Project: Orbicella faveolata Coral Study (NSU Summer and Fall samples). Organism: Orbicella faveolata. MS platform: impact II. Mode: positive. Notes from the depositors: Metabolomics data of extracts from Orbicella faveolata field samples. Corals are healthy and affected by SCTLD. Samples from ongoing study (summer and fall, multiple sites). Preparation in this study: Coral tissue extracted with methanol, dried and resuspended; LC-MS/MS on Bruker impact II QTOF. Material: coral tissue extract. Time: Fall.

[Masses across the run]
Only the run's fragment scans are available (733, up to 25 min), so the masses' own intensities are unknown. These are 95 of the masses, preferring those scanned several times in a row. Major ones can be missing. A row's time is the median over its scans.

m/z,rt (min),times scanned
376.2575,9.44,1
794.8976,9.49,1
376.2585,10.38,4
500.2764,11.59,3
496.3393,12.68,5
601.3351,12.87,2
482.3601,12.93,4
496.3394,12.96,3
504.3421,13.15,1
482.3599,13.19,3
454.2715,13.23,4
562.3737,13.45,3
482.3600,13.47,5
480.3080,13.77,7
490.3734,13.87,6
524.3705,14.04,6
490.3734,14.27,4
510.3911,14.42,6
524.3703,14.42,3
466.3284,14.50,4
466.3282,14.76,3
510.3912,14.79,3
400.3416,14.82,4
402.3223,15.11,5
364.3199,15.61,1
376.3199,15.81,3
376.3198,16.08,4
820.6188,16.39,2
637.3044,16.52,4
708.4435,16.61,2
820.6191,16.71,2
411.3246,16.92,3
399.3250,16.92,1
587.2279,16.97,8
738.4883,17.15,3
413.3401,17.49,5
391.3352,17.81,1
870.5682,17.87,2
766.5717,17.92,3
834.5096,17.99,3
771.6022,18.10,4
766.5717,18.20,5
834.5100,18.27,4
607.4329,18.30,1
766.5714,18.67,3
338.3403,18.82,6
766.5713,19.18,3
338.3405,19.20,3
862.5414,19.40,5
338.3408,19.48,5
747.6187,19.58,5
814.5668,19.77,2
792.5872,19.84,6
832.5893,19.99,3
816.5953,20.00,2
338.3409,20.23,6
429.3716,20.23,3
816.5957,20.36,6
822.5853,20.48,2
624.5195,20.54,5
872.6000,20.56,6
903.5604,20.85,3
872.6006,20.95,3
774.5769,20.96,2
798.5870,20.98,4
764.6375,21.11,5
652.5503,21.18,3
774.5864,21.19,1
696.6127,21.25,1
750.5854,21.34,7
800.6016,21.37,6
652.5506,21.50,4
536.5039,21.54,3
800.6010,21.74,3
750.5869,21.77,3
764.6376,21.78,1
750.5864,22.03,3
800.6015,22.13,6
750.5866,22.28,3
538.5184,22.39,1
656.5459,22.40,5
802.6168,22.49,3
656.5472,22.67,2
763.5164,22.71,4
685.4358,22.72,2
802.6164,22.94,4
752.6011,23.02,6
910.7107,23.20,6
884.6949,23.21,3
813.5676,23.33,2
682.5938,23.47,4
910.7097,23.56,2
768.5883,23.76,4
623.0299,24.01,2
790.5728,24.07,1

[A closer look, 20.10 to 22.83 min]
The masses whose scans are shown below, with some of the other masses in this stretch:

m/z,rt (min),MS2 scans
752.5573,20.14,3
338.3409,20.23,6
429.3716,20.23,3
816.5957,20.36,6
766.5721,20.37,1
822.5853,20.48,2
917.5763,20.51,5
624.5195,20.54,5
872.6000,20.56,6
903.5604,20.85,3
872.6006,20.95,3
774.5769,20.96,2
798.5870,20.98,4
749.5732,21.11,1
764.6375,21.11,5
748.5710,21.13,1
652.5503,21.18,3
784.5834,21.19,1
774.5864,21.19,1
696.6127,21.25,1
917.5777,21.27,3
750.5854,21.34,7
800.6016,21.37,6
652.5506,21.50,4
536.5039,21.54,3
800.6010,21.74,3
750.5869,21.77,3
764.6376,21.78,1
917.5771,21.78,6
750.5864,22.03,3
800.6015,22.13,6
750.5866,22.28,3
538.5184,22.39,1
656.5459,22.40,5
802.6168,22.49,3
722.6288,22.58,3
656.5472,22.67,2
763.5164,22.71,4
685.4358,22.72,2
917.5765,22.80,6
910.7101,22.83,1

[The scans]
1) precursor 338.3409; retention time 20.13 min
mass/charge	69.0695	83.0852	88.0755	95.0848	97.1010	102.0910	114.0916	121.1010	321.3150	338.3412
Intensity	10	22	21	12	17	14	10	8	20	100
Tentatively the lipid FA 22:1 amide (C22H43NO, [M+H]+). Estimated probability 0.55.
Peak formulas, by exact mass: m/z 69.0695 C5H9+; m/z 83.0852 C6H11+; m/z 88.0755 C4H10NO+; m/z 95.0848 C7H11+; m/z 97.1010 C7H13+; m/z 102.0910 C5H12NO+; m/z 114.0916 C6H12NO+; m/z 121.1010 C9H13+; m/z 321.3150 C22H41O+ (NH3 lost); m/z 338.3412 precursor

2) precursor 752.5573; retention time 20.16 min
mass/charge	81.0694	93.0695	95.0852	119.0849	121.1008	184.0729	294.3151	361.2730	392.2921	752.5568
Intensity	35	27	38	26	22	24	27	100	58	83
Best ion formula, uncertain: C43H79NO7P+. Estimated probability 0.71.
Peak formulas, by exact mass: m/z 81.0694 C6H9+; m/z 93.0695 C7H9+; m/z 95.0852 C7H11+; m/z 119.0849 C9H11+; m/z 121.1008 C9H13+; m/z 294.3151 C20H40N+; m/z 361.2730 C23H37O3+; m/z 752.5568 precursor

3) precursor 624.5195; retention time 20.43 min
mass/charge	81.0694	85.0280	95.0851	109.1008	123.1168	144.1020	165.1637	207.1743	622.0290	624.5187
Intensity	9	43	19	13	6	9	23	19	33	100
Fragments with one fitting formula: 165.1637 C12H21+, 144.1020 C7H14NO2+, 123.1168 C9H15+, 109.1008 C8H13+, 95.0851 C7H11+, 85.0280 C4H5O2+, 81.0694 C6H9+.

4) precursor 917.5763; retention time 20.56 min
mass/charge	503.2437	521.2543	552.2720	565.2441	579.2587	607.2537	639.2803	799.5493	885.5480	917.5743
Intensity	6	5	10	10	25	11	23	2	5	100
Best ion formula, uncertain: C56H77N4O7+. Estimated probability 0.63.
Peak formulas, by exact mass: m/z 565.2441 C33H33N4O5+; m/z 579.2587 C34H35N4O5+; m/z 607.2537 C35H35N4O6+; m/z 639.2803 C36H39N4O7+; m/z 885.5480 C55H73N4O6+ (CH4O lost); m/z 917.5743 precursor
Structure candidates for C56H76N4O7 [M+H]+, most likely first: C=Cc1c(C)c2cc3nc(c4c5nc(cc6[nH]c(cc1[nH]2)c(C)c6CC)C(C)=C5C(=O)OC4(OC)C(=O)OC)C(CCC(=O)OCC=C(C)CCCC(C)CCCC(C)CCCC(C)C)C3C, p=50%; not listed, p=50%

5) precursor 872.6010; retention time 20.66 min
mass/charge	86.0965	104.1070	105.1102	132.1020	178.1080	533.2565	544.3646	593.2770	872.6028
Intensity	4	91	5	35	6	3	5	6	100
Best ion formula, uncertain: C54H82NO8+.
Peak formulas, by exact mass: m/z 86.0965 C5H12N+; m/z 104.1070 C5H14NO+; m/z 132.1020 C6H14NO2+; m/z 178.1080 C7H16NO4+; m/z 544.3646 C32H50NO6+; m/z 872.6028 precursor

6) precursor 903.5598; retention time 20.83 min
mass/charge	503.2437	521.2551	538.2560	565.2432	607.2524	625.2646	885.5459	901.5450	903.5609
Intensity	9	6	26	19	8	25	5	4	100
[M+H]+ of C55H74N4O7; a weak lead is C=Cc1c(C)c2cc3nc(c4c5nc(cc6[nH]c(cc1[nH]2)c(C)c6CC)C(C)=C5C(=O)OC4(O)C(=O)OC)C(CCC(=O)OCC=C(C)CCCC(C)CCCC(C)CCCC(C)C)C3C or something close to it. Estimated probability 0.59.
Peak formulas, by exact mass: m/z 565.2432 C33H33N4O5+; m/z 607.2524 C35H35N4O6+; m/z 625.2646 C35H37N4O7+; m/z 885.5459 C55H73N4O6+ (H2O lost); m/z 903.5609 precursor

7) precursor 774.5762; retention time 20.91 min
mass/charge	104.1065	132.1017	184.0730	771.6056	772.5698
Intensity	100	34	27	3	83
Best ion formula, uncertain: C46H78NO8+.

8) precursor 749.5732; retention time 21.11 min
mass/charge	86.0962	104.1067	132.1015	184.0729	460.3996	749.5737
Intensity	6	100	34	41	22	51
Fragments with one fitting formula: 104.1067 C5H14NO+, 86.0962 C5H12N+.

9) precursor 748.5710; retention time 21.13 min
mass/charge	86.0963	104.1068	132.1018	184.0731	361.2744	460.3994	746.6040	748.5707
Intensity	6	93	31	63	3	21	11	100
Fragments with one fitting formula: 104.1068 C5H14NO+, 86.0963 C5H12N+.

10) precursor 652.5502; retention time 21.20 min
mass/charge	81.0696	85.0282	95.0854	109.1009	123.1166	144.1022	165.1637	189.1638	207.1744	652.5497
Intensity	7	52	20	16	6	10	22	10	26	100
Likely formula C39H74NO6 ([M]+, ion C39H74NO6+). This scan alone may not settle the call. Estimated probability 0.75.
Peak formulas, by exact mass: m/z 81.0696 C6H9+; m/z 85.0282 C4H5O2+; m/z 95.0854 C7H11+; m/z 109.1009 C8H13+; m/z 123.1166 C9H15+; m/z 144.1022 C7H14NO2+; m/z 165.1637 C12H21+; m/z 189.1638 C14H21+; m/z 207.1744 C14H23O+; m/z 652.5497 precursor

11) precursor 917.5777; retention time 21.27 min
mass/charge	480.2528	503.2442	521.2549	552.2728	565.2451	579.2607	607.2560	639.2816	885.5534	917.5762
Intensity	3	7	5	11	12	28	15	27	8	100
Likely formula C56H76N4O7 ([M+H]+, ion C56H77N4O7+). Estimated probability 0.74. Likely class: Tetrapyrroles and derivatives. This scan alone may not settle the call.
Peak formulas, by exact mass: m/z 480.2528 C32H34NO3+; m/z 565.2451 C33H33N4O5+; m/z 579.2607 C34H35N4O5+; m/z 607.2560 C35H35N4O6+; m/z 639.2816 C36H39N4O7+; m/z 885.5534 C55H73N4O6+ (CH4O lost); m/z 917.5762 precursor
Structure candidates for C56H76N4O7 [M+H]+, most likely first: C=Cc1c(C)c2cc3nc(c4c5nc(cc6[nH]c(cc1[nH]2)c(C)c6CC)C(C)=C5C(=O)OC4(OC)C(=O)OC)C(CCC(=O)OCC=C(C)CCCC(C)CCCC(C)CCCC(C)C)C3C, p=29%; C=Cc1c2[nH]c(c1C)C=C1N=C(C(=C(O)C(=O)OC)C3=NC(=CC4=NC(=C2)C(C)=C4CC)C(C)=C3C(=O)OC)C(CCC(=O)OCC=C(C)CCCC(C)CCCC(C)CCCC(C)C)C1C, p=20%; not listed, p=51%

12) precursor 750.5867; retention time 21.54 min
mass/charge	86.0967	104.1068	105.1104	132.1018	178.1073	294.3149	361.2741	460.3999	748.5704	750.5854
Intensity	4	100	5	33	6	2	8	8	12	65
Likely formula C44H79NO8 ([M+H]+, ion C44H80NO8+). Estimated probability 0.84. Likely class: Glycerolipids.
Peak formulas, by exact mass: m/z 104.1068 C5H14NO+; m/z 132.1018 C6H14NO2+; m/z 178.1073 C7H16NO4+; m/z 361.2741 C23H37O3+; m/z 460.3999 C26H54NO5+; m/z 750.5854 precursor

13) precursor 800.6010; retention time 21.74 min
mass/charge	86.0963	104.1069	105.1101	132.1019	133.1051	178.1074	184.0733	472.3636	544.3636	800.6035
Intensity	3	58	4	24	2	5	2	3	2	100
Best ion formula, uncertain: C48H82NO8+.
Peak formulas, by exact mass: m/z 86.0963 C5H12N+; m/z 104.1069 C5H14NO+; m/z 132.1019 C6H14NO2+; m/z 178.1074 C7H16NO4+; m/z 472.3636 C26H50NO6+; m/z 800.6035 precursor

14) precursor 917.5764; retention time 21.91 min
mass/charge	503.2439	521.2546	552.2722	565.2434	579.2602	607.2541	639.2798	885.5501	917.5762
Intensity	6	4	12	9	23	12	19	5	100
Likely formula C56H76N4O7 ([M+H]+, ion C56H77N4O7+). Estimated probability 0.72. Likely class: Tetrapyrroles and derivatives. This scan alone may not settle the call.
Peak formulas, by exact mass: m/z 565.2434 C33H33N4O5+; m/z 579.2602 C34H35N4O5+; m/z 607.2541 C35H35N4O6+; m/z 639.2798 C36H39N4O7+; m/z 885.5501 C55H73N4O6+ (CH4O lost); m/z 917.5762 precursor
Structure candidates for C56H76N4O7 [M+H]+, most likely first: C=Cc1c(C)c2cc3nc(c4c5nc(cc6[nH]c(cc1[nH]2)c(C)c6CC)C(C)=C5C(=O)OC4(OC)C(=O)OC)C(CCC(=O)OCC=C(C)CCCC(C)CCCC(C)CCCC(C)C)C3C, p=29%; C=Cc1c2[nH]c(c1C)C=C1N=C(C(=C(O)C(=O)OC)C3=NC(=CC4=NC(=C2)C(C)=C4CC)C(C)=C3C(=O)OC)C(CCC(=O)OCC=C(C)CCCC(C)CCCC(C)CCCC(C)C)C1C, p=20%; not listed, p=51%

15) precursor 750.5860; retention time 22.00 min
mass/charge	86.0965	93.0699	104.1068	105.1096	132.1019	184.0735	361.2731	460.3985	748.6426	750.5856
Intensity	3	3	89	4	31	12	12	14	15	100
Likely formula C44H79NO8 ([M+H]+, ion C44H80NO8+). Estimated probability 0.81. Likely class: Glycerolipids.
Peak formulas, by exact mass: m/z 104.1068 C5H14NO+; m/z 132.1019 C6H14NO2+; m/z 361.2731 C23H37O3+; m/z 460.3985 C26H54NO5+; m/z 750.5856 precursor

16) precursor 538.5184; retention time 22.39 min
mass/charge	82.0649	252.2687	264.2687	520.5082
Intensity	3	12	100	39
Tentatively the lipid Cer 34:1;O2 (C34H67NO3, [M+H]+). Estimated probability 0.65.
Peak formulas, by exact mass: m/z 252.2687 C17H34N+; m/z 264.2687 C18H34N+; m/z 520.5082 C34H66NO2+ (H2O lost)

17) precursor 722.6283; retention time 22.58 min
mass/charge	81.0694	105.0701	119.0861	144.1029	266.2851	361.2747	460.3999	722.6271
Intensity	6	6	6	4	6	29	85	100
Formula candidates: C44H84NO6+ 0.80. Under C44H84NO6+: assigned ions: 460.3999 C26H54NO5+, 361.2747 C23H37O3+, 266.2851 C18H36N+, 119.0861 C9H11+, 105.0701 C8H9+, 81.0694 C6H9+.

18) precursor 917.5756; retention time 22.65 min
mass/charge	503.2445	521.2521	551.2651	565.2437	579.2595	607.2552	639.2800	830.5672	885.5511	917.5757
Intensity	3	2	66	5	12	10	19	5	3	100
Best ion formula, uncertain: C56H77N4O7+. Estimated probability 0.63.
Peak formulas, by exact mass: m/z 551.2651 C33H35N4O4+; m/z 565.2437 C33H33N4O5+; m/z 579.2595 C34H35N4O5+; m/z 607.2552 C35H35N4O6+; m/z 639.2800 C36H39N4O7+; m/z 885.5511 C55H73N4O6+ (CH4O lost); m/z 917.5757 precursor
Structure candidates for C56H76N4O7 [M+H]+, most likely first: C=Cc1c(C)c2cc3nc(c4c5nc(cc6[nH]c(cc1[nH]2)c(C)c6CC)C(C)=C5C(=O)OC4(OC)C(=O)OC)C(CCC(=O)OCC=C(C)CCCC(C)CCCC(C)CCCC(C)C)C3C, p=38%; C=Cc1c2[nH]c(c1C)C=C1N=C(C(=C(O)C(=O)OC)C3=NC(=CC4=NC(=C2)C(C)=C4CC)C(C)=C3C(=O)OC)C(CCC(=O)OCC=C(C)CCCC(C)CCCC(C)CCCC(C)C)C1C, p=3%; not listed, p=59%

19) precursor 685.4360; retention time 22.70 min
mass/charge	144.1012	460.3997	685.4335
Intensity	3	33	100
Composition C42H63NaO4P+; not identified further. This ion alone may not settle the call.

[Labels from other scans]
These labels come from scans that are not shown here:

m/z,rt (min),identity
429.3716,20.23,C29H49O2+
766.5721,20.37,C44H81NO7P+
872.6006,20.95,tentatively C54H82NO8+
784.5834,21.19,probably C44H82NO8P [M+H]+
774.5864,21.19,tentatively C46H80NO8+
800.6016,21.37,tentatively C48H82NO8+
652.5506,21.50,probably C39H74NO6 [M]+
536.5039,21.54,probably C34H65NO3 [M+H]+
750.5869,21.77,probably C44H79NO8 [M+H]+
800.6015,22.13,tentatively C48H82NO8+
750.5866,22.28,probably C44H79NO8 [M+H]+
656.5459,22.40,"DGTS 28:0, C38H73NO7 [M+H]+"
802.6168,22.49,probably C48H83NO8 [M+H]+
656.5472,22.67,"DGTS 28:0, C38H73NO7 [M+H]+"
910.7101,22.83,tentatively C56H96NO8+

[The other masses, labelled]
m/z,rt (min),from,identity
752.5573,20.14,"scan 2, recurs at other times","tentatively C43H79NO7P+ (perhaps background, or a peak's tail)"
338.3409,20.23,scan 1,"tentatively FA 22:1 amide, C22H43NO [M+H]+, usually a lab contaminant"
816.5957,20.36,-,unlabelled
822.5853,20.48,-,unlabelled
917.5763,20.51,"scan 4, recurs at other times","tentatively C56H77N4O7+ (perhaps background, or a peak's tail)"
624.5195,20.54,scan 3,unlabelled
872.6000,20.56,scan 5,tentatively C54H82NO8+
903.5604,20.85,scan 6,"tentatively C=Cc1c(C)c2cc3nc(c4c5nc(cc6[nH]c(cc1[nH]2)c(C)c6CC)C(C)=C5C(=O)OC4(O)C(=O)OC)C(CCC(=O)OCC=C(C)CCCC(C)CCCC(C)CCCC(C)C)C3C or an isomer, C55H74N4O7 [M+H]+"
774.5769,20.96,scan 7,perhaps an isotope peak of C46H78NO8+
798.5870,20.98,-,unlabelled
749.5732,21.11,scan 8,unlabelled
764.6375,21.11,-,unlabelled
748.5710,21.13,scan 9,unlabelled
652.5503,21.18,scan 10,probably C39H74NO6 [M]+
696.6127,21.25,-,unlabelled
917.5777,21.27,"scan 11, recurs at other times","probably C56H76N4O7 [M+H]+ (perhaps background, or a peak's tail)"
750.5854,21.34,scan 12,probably C44H79NO8 [M+H]+
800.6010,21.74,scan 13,tentatively C48H82NO8+
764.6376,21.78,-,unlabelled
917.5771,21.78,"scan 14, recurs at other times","probably C56H76N4O7 [M+H]+ (perhaps background, or a peak's tail)"
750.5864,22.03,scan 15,probably C44H79NO8 [M+H]+
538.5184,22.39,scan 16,"tentatively Cer 34:1;O2, C34H67NO3 [M+H]+"
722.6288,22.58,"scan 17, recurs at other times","unlabelled (perhaps background, or a peak's tail)"
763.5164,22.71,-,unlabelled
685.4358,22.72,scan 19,probably C42H63NaO4P+
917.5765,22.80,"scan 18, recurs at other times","tentatively C56H77N4O7+ (perhaps background, or a peak's tail)"